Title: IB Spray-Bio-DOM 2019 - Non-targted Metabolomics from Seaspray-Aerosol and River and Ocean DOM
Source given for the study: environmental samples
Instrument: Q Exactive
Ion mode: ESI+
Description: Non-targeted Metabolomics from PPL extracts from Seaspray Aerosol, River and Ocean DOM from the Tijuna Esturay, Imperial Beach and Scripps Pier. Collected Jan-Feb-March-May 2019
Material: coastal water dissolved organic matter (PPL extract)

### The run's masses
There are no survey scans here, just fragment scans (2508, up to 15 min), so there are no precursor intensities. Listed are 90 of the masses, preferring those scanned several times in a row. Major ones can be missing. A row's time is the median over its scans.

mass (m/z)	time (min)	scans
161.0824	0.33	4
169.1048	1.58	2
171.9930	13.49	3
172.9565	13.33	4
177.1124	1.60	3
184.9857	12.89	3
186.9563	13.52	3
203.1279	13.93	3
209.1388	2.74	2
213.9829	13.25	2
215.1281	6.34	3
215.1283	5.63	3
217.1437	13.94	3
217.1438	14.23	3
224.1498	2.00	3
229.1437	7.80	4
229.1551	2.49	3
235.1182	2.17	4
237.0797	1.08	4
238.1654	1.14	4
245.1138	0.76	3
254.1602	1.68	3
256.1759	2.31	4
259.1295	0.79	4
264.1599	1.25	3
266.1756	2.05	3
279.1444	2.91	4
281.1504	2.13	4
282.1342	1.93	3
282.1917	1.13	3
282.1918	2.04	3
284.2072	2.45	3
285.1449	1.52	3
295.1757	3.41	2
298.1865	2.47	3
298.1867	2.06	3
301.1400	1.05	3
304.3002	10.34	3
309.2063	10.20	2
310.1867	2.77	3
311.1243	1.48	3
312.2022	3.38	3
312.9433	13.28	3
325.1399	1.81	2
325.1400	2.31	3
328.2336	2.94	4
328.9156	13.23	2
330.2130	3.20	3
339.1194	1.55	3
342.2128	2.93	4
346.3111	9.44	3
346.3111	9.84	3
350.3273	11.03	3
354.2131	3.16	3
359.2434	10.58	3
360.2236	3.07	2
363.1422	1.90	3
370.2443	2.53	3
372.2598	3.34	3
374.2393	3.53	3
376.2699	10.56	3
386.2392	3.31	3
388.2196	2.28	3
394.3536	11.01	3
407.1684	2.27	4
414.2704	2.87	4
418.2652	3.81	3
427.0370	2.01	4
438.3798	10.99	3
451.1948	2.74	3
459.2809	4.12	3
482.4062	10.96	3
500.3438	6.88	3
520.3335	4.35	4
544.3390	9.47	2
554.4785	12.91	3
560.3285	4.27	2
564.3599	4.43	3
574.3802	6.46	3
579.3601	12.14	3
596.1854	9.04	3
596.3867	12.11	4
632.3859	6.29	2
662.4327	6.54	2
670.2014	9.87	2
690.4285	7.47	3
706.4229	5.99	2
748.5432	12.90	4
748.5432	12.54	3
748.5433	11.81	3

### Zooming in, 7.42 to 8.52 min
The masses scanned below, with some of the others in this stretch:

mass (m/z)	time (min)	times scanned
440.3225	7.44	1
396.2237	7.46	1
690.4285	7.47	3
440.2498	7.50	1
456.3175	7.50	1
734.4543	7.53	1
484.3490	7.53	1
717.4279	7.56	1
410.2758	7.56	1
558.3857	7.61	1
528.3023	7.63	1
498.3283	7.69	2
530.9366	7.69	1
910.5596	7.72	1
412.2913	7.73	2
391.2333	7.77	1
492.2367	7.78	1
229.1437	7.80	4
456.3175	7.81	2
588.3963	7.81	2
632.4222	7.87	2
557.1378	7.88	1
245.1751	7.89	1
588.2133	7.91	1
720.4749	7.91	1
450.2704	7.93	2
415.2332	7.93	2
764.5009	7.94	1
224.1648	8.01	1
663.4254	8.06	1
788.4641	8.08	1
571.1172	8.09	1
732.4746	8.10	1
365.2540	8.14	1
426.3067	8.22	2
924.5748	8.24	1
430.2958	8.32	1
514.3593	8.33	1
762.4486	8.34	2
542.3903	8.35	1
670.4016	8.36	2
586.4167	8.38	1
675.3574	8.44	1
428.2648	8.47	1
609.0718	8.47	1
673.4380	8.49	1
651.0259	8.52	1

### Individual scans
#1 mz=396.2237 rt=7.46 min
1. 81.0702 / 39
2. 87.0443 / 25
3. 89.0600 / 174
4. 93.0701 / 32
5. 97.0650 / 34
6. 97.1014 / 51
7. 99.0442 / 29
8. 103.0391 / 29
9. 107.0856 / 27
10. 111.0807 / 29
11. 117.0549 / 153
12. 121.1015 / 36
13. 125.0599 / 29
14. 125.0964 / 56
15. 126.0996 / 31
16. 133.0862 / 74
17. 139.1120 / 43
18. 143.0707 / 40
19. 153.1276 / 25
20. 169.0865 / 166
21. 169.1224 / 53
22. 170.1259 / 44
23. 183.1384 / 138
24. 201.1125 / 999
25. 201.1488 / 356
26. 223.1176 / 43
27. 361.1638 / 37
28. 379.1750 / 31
Formula candidates: C17H34NO9+, score 0.80. If right, neutral C17H30O9, [M+NH4]+. Under C17H34NO9+: fragment formulas: 223.1176 C9H19O6+, 201.1488 C11H21O3+, 201.1125 C10H17O4+, 183.1384 C11H19O2+, 169.1224 C10H17O2+, 169.0865 C9H13O3+, 139.1120 C9H15O+, 125.0964 C8H13O+, 117.0549 C5H9O3+, 97.1014 C7H13+, 89.0600 C4H9O2+.

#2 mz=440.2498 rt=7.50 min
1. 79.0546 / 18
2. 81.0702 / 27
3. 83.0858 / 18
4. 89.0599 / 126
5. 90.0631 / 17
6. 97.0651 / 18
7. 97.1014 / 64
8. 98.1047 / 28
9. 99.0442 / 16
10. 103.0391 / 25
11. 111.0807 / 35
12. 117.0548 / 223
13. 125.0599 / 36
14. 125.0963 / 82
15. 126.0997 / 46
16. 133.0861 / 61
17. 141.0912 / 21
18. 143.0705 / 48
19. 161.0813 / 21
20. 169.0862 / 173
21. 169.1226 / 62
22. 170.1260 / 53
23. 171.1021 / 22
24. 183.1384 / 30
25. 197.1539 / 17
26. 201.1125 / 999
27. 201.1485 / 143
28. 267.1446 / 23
Formula candidates: C19H38NO10+, score 0.73. If right, neutral C19H34O10, [M+NH4]+. Under C19H38NO10+: assigned product ions: 201.1485 C11H21O3+, 201.1125 C10H17O4+, 169.1226 C10H17O2+, 169.0862 C9H13O3+, 143.0705 C7H11O3+, 125.0963 C8H13O+, 117.0548 C5H9O3+, 97.1014 C7H13+, 89.0599 C4H9O2+.

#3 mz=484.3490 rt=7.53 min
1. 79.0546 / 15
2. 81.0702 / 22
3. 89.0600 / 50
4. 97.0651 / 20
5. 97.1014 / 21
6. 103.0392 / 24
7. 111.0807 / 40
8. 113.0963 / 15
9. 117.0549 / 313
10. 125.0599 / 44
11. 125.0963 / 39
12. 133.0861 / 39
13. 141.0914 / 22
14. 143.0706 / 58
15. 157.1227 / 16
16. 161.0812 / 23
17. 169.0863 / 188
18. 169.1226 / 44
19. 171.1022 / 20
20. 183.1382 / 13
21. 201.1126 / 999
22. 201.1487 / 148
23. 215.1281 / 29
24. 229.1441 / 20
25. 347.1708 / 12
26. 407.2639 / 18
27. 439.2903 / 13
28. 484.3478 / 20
Formula candidates: C23H50NO9+, score 0.66. If right, neutral C23H46O9, [M+NH4]+. Under C23H50NO9+: assigned product ions: 201.1487 C11H21O3+, 201.1126 C10H17O4+, 169.1226 C10H17O2+, 169.0863 C9H13O3+, 143.0706 C7H11O3+, 125.0599 C7H9O2+, 117.0549 C5H9O3+, 111.0807 C7H11O+, 89.0600 C4H9O2+.

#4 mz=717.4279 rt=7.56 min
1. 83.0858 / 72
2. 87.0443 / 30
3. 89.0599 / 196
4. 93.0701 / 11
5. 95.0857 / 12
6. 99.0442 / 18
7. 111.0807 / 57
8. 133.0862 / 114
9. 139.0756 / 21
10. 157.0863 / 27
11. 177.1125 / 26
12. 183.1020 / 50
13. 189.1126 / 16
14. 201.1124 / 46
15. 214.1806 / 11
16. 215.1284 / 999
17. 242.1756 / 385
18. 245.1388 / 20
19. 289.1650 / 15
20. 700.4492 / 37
C33H65O16+; most likely C33H64O16 as [M+H]+. No structure assigned. This scan alone may not settle the call.
Assigned peaks: 83.0858 = C6H11+ | 89.0599 = C4H9O2+ | 111.0807 = C7H11O+ | 183.1020 = C10H15O3+ | 201.1124 = C10H17O4+ | 215.1284 = C11H19O4+
Ranked candidates for C33H64O16 [M+H]+: O=C(O)CCCCCCCC(=O)OCCOCCOCCOCCOCCOCCOCCOCCOCCOCCOCCOCCO (in silico) (7%) | O=C(CCCCCCCC(=O)OCCOCCOCCOCCOCCOCCO)OCCOCCOCCOCCOCCOCCO (in silico) (3%) | not listed (90%)

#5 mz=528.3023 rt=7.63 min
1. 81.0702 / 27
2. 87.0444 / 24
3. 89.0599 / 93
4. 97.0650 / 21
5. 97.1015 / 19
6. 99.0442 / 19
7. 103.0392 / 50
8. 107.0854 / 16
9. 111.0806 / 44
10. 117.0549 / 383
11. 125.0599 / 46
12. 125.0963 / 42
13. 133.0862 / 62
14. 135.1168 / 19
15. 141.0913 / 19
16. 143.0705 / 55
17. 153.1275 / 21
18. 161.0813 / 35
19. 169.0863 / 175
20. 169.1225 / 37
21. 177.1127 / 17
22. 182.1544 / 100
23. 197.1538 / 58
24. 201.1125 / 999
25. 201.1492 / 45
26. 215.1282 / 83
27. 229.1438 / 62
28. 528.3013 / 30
Formula candidates: C23H46NO12+, score 0.88. If right, neutral C23H42O12, [M+NH4]+. Under C23H46NO12+: assigned ions: 229.1438 C12H21O4+, 215.1282 C11H19O4+, 201.1492 C11H21O3+, 201.1125 C10H17O4+, 197.1538 C12H21O2+, 182.1544 C11H20NO+, 169.0863 C9H13O3+, 143.0705 C7H11O3+, 125.0963 C8H13O+, 125.0599 C7H9O2+, 117.0549 C5H9O3+, 111.0806 C7H11O+, 103.0392 C4H7O3+, 89.0599 C4H9O2+.

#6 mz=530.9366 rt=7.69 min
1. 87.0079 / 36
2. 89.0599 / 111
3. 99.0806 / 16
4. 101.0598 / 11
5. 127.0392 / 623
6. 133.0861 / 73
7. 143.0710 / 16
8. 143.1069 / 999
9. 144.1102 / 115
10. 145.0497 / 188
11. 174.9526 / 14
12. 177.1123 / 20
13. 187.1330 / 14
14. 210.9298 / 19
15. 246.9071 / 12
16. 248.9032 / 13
Low-mass fragments fit 145.0497 C6H9O4+, 143.1069 C8H15O2+, 127.0392 C6H7O3+, 89.0599 C4H9O2+.

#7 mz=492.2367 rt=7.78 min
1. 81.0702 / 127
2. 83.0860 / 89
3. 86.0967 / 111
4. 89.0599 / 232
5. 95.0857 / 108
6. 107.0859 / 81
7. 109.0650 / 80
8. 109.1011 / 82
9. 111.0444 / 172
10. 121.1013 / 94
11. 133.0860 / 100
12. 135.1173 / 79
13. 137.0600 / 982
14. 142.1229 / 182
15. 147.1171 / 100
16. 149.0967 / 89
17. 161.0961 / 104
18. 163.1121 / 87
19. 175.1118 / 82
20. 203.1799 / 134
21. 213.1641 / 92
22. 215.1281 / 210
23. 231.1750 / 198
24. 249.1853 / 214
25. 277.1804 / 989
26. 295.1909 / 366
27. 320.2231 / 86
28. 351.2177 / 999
Formula candidates: C22H39NO9P+, score 0.39. Precursor loses C2H8NO4P to 351.2177. Low-mass fragments fit 163.1121 C11H15O+, 161.0961 C11H13O+, 149.0967 C10H13O+, 147.1171 C11H15+, 142.1229 C8H16NO+, 137.0600 C8H9O2+, 135.1173 C10H15+, 121.1013 C9H13+, 111.0444 C6H7O2+, 109.1011 C8H13+, 109.0650 C7H9O+, 107.0859 C8H11+, 95.0857 C7H11+, 89.0599 C4H9O2+, 86.0967 C5H12N+, 83.0860 C6H11+, 81.0702 C6H9+.

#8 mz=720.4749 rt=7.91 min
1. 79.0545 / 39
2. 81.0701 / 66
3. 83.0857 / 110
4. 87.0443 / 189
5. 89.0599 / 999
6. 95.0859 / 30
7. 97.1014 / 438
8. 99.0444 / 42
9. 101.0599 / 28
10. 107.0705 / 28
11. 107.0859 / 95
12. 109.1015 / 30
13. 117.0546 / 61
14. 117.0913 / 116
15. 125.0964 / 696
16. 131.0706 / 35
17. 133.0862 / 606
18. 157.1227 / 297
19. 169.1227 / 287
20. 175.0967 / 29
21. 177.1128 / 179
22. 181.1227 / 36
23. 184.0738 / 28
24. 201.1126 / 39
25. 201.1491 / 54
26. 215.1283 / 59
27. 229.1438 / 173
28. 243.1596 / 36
C33H70NO15+; most likely C33H66O15 as [M+NH4]+. No structure assigned. This scan alone may not settle the call.
Assigned peaks: 81.0701 = C6H9+ | 83.0857 = C6H11+ | 87.0443 = C4H7O2+ | 89.0599 = C4H9O2+ | 97.1014 = C7H13+ | 99.0444 = C5H7O2+ | 107.0859 = C8H11+ | 117.0546 = C5H9O3+ | 117.0913 = C6H13O2+ | 125.0964 = C8H13O+ | 157.1227 = C9H17O2+ | 169.1227 = C10H17O2+ | 177.1128 = C8H17O4+ | 201.1491 = C11H21O3+ | 215.1283 = C11H19O4+ | 229.1438 = C12H21O4+

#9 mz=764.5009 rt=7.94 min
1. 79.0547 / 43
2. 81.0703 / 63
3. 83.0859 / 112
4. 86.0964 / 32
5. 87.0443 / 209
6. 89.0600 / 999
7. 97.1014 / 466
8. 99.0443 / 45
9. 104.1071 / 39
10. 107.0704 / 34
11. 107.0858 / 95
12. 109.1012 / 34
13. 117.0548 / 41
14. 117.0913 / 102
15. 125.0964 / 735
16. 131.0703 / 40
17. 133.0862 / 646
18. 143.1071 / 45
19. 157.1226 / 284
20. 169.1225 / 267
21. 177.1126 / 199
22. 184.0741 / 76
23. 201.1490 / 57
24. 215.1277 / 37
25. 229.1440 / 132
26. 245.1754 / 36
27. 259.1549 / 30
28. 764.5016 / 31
C35H74NO16+; most likely C35H70O16 as [M+NH4]+. No structure assigned. This scan alone may not settle the call.
Assigned peaks: 79.0547 = C6H7+ | 81.0703 = C6H9+ | 83.0859 = C6H11+ | 87.0443 = C4H7O2+ | 89.0600 = C4H9O2+ | 97.1014 = C7H13+ | 99.0443 = C5H7O2+ | 107.0858 = C8H11+ | 117.0548 = C5H9O3+ | 117.0913 = C6H13O2+ | 125.0964 = C8H13O+ | 131.0703 = C6H11O3+ | 143.1071 = C8H15O2+ | 157.1226 = C9H17O2+ | 169.1225 = C10H17O2+ | 177.1126 = C8H17O4+ | 201.1490 = C11H21O3+ | 229.1440 = C12H21O4+ | 764.5016 = C35H74NO16+ (precursor)

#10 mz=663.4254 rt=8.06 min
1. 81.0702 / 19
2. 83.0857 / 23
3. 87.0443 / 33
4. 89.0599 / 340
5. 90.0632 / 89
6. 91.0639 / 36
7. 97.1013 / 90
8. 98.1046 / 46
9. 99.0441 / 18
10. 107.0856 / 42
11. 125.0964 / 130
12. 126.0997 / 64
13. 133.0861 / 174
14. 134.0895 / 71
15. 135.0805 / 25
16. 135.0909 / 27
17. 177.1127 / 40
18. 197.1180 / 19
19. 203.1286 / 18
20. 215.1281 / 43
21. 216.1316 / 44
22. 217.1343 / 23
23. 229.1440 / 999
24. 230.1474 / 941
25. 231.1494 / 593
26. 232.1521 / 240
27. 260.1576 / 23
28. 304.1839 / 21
Low-mass fragments fit 125.0964 C8H13O+, 97.1013 C7H13+, 89.0599 C4H9O2+.

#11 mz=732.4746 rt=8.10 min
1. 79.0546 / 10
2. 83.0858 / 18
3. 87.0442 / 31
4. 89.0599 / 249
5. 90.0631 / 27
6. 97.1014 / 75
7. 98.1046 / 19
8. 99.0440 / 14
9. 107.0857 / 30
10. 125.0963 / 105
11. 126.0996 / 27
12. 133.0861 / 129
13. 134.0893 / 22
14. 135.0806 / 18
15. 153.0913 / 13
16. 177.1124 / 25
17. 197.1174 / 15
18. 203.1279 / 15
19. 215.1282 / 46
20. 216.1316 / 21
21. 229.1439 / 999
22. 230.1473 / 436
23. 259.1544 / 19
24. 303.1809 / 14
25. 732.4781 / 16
Low-mass fragments fit 125.0963 C8H13O+, 97.1014 C7H13+, 89.0599 C4H9O2+.

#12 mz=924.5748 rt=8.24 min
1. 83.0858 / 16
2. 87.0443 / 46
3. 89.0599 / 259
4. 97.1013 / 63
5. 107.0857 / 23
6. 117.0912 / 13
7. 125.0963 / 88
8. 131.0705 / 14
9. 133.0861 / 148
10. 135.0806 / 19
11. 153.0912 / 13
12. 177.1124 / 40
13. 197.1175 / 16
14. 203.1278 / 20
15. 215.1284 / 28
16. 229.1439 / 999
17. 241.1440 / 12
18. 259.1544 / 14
Low-mass fragments fit 125.0963 C8H13O+, 97.1013 C7H13+, 89.0599 C4H9O2+.

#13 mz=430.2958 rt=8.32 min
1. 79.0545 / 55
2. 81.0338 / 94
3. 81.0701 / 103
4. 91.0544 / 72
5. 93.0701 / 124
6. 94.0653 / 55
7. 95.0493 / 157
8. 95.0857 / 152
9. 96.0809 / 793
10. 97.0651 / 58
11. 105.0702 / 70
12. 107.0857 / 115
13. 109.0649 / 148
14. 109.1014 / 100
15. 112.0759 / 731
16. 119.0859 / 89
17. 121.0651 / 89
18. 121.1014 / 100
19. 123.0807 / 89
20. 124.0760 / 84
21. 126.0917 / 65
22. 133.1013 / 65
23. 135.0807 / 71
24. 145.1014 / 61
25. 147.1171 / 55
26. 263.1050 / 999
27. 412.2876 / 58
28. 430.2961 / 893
Ion formula C26H40NO4+; adduct and structure open.
Assigned peaks: 79.0545 = C6H7+ | 81.0338 = C5H5O+ | 81.0701 = C6H9+ | 91.0544 = C7H7+ | 93.0701 = C7H9+ | 94.0653 = C6H8N+ | 95.0493 = C6H7O+ | 95.0857 = C7H11+ | 96.0809 = C6H10N+ | 97.0651 = C6H9O+ | 105.0702 = C8H9+ | 107.0857 = C8H11+ | 109.0649 = C7H9O+ | 109.1014 = C8H13+ | 112.0759 = C6H10NO+ | 119.0859 = C9H11+ | 121.0651 = C8H9O+ | 121.1014 = C9H13+ | 123.0807 = C8H11O+ | 124.0760 = C7H10NO+ | 126.0917 = C7H12NO+ | 135.0807 = C9H11O+ | 145.1014 = C11H13+ | 147.1171 = C11H15+ | 430.2961 = C26H40NO4+ (precursor)

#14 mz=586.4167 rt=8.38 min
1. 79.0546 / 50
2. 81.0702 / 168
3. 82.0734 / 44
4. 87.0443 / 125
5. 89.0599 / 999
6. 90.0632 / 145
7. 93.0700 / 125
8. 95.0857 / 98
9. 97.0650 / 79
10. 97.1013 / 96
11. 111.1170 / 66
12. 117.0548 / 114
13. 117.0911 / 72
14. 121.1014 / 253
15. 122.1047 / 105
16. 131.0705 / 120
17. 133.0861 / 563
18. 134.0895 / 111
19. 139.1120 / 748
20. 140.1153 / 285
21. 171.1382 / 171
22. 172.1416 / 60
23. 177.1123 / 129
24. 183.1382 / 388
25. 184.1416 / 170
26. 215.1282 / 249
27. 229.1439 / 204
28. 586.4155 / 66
C28H60NO11+; most likely C28H56O11 as [M+NH4]+. No structure assigned. This scan alone may not settle the call.
Assigned peaks: 79.0546 = C6H7+ | 81.0702 = C6H9+ | 87.0443 = C4H7O2+ | 89.0599 = C4H9O2+ | 93.0700 = C7H9+ | 95.0857 = C7H11+ | 97.0650 = C6H9O+ | 97.1013 = C7H13+ | 111.1170 = C8H15+ | 117.0548 = C5H9O3+ | 117.0911 = C6H13O2+ | 121.1014 = C9H13+ | 131.0705 = C6H11O3+ | 139.1120 = C9H15O+ | 171.1382 = C10H19O2+ | 177.1123 = C8H17O4+ | 183.1382 = C11H19O2+ | 215.1282 = C11H19O4+ | 229.1439 = C12H21O4+ | 586.4155 = C28H60NO11+ (precursor)

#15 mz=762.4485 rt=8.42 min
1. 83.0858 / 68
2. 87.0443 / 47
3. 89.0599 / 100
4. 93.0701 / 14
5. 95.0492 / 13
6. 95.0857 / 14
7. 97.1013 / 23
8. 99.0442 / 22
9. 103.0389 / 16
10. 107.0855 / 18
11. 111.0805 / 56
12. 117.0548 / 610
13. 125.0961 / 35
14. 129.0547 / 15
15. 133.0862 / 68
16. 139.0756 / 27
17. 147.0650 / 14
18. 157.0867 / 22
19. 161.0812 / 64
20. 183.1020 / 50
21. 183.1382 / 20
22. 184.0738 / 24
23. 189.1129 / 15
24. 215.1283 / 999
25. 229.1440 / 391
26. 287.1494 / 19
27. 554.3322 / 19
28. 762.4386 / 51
Low-mass fragments fit 161.0812 C7H13O4+, 117.0548 C5H9O3+, 111.0805 C7H11O+, 89.0599 C4H9O2+, 83.0858 C6H11+.

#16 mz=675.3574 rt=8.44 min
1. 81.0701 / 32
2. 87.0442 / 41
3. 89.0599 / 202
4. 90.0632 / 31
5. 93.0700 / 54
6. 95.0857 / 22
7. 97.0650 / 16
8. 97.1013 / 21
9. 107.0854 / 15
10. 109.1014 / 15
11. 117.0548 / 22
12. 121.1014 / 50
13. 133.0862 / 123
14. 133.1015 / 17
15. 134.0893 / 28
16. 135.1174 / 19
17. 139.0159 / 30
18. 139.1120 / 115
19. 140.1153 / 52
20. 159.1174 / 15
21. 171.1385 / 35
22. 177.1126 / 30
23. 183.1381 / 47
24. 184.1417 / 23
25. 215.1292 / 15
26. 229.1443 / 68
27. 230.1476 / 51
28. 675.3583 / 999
C31H56NaO14+; most likely C31H56O14 as [M+Na]+. No structure assigned. Class: Carboxylic acids and derivatives. This ion alone may not settle the call.
Assigned peaks: 81.0701 = C6H9+ | 87.0442 = C4H7O2+ | 89.0599 = C4H9O2+ | 93.0700 = C7H9+ | 95.0857 = C7H11+ | 97.0650 = C6H9O+ | 97.1013 = C7H13+ | 107.0854 = C8H11+ | 109.1014 = C8H13+ | 117.0548 = C5H9O3+ | 121.1014 = C9H13+ | 135.1174 = C10H15+ | 139.1120 = C9H15O+ | 159.1174 = C12H15+ | 171.1385 = C10H19O2+ | 177.1126 = C8H17O4+ | 183.1381 = C11H19O2+ | 229.1443 = C12H21O4+ | 675.3583 = C31H56NaO14+ (precursor)

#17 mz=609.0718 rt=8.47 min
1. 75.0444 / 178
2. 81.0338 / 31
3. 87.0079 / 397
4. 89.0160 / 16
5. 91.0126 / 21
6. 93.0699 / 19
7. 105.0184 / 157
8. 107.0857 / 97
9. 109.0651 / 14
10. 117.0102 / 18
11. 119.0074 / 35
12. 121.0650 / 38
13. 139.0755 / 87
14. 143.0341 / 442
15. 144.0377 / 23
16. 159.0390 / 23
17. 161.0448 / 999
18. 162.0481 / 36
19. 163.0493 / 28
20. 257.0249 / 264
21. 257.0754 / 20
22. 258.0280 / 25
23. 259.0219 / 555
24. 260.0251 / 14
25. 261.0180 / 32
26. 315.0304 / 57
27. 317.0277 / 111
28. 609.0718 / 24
Low-mass fragments fit 161.0448 C6H9O5+, 143.0341 C6H7O4+, 139.0755 C8H11O2+, 107.0857 C8H11+, 105.0184 C3H5O4+, 87.0079 C3H3O3+, 75.0444 C3H7O2+.

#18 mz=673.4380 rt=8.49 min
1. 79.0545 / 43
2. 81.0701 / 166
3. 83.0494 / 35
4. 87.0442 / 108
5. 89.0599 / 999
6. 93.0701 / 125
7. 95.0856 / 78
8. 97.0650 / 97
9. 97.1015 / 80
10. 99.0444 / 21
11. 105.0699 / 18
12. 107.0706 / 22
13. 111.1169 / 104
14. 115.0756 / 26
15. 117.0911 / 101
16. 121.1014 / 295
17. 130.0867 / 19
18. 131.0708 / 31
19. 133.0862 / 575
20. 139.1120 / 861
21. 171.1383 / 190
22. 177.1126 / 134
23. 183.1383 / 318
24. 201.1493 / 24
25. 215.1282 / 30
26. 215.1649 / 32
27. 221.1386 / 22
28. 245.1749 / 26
Best ion formula, uncertain: C32H65O14+.
Assigned peaks: 79.0545 = C6H7+ | 81.0701 = C6H9+ | 87.0442 = C4H7O2+ | 89.0599 = C4H9O2+ | 93.0701 = C7H9+ | 95.0856 = C7H11+ | 97.0650 = C6H9O+ | 97.1015 = C7H13+ | 111.1169 = C8H15+ | 117.0911 = C6H13O2+ | 121.1014 = C9H13+ | 139.1120 = C9H15O+ | 171.1383 = C10H19O2+ | 177.1126 = C8H17O4+ | 183.1383 = C11H19O2+

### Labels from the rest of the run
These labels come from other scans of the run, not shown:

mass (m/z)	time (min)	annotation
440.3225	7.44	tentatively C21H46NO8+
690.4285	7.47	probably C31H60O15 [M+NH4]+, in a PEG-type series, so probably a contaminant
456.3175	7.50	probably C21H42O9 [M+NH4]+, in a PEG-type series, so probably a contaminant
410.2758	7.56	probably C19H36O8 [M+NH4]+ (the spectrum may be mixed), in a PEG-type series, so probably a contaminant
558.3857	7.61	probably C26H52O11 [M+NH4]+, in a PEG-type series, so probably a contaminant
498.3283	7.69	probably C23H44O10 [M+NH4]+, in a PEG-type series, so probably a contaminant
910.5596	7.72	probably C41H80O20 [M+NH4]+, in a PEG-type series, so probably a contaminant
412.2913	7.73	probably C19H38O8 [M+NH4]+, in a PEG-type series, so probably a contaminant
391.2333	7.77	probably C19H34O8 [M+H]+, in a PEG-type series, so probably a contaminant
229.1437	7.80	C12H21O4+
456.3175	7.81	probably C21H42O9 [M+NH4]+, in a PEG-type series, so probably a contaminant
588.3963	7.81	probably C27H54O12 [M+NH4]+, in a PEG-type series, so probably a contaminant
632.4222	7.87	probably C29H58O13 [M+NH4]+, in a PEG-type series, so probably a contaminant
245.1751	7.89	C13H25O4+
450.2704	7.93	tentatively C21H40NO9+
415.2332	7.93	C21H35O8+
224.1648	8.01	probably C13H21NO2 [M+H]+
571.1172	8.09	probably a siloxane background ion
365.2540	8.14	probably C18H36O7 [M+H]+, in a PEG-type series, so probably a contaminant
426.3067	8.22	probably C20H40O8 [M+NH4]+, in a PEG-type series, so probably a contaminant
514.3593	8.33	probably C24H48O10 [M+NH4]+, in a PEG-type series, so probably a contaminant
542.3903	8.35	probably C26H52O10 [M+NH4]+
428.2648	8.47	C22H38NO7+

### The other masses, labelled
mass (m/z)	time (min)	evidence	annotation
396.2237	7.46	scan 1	unlabelled
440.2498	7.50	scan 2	unlabelled
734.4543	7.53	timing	probably [M+NH4]+ of the molecule that gives 717.4279 (C33H64O16)
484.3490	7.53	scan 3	unlabelled
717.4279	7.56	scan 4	probably C33H64O16 [M+H]+
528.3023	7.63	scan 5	unlabelled
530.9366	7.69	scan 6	unlabelled
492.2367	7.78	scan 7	unlabelled
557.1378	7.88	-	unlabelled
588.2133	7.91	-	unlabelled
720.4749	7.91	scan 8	probably C33H66O15 [M+NH4]+, in a PEG-type series, so probably a contaminant
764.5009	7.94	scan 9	probably C35H70O16 [M+NH4]+, in a PEG-type series, so probably a contaminant
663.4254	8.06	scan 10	unlabelled
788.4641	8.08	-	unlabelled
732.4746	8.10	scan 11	unlabelled
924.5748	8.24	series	likely an ethoxylated polymer, one of a series 44.026 Da apart in neutral mass
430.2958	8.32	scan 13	C26H40NO4+
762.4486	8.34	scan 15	unlabelled
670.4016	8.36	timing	probably [M+NH4]+ of the molecule that gives 675.3574 (C31H56O14)
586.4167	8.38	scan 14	probably C28H56O11 [M+NH4]+
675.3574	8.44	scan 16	probably C31H56O14 [M+Na]+
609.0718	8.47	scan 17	unlabelled
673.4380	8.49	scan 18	tentatively C32H65O14+, in a PEG-type series, so probably a contaminant
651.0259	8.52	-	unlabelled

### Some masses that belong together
- At 7.56 min, 2 masses probably come from one molecule, C33H64O16: 717.4279 [M+H]+ and 734.4543 [M+NH4]+.
- At 8.44 min, 2 masses probably come from one molecule, C31H56O14: 675.3574 [M+Na]+ and 670.4016 [M+NH4]+.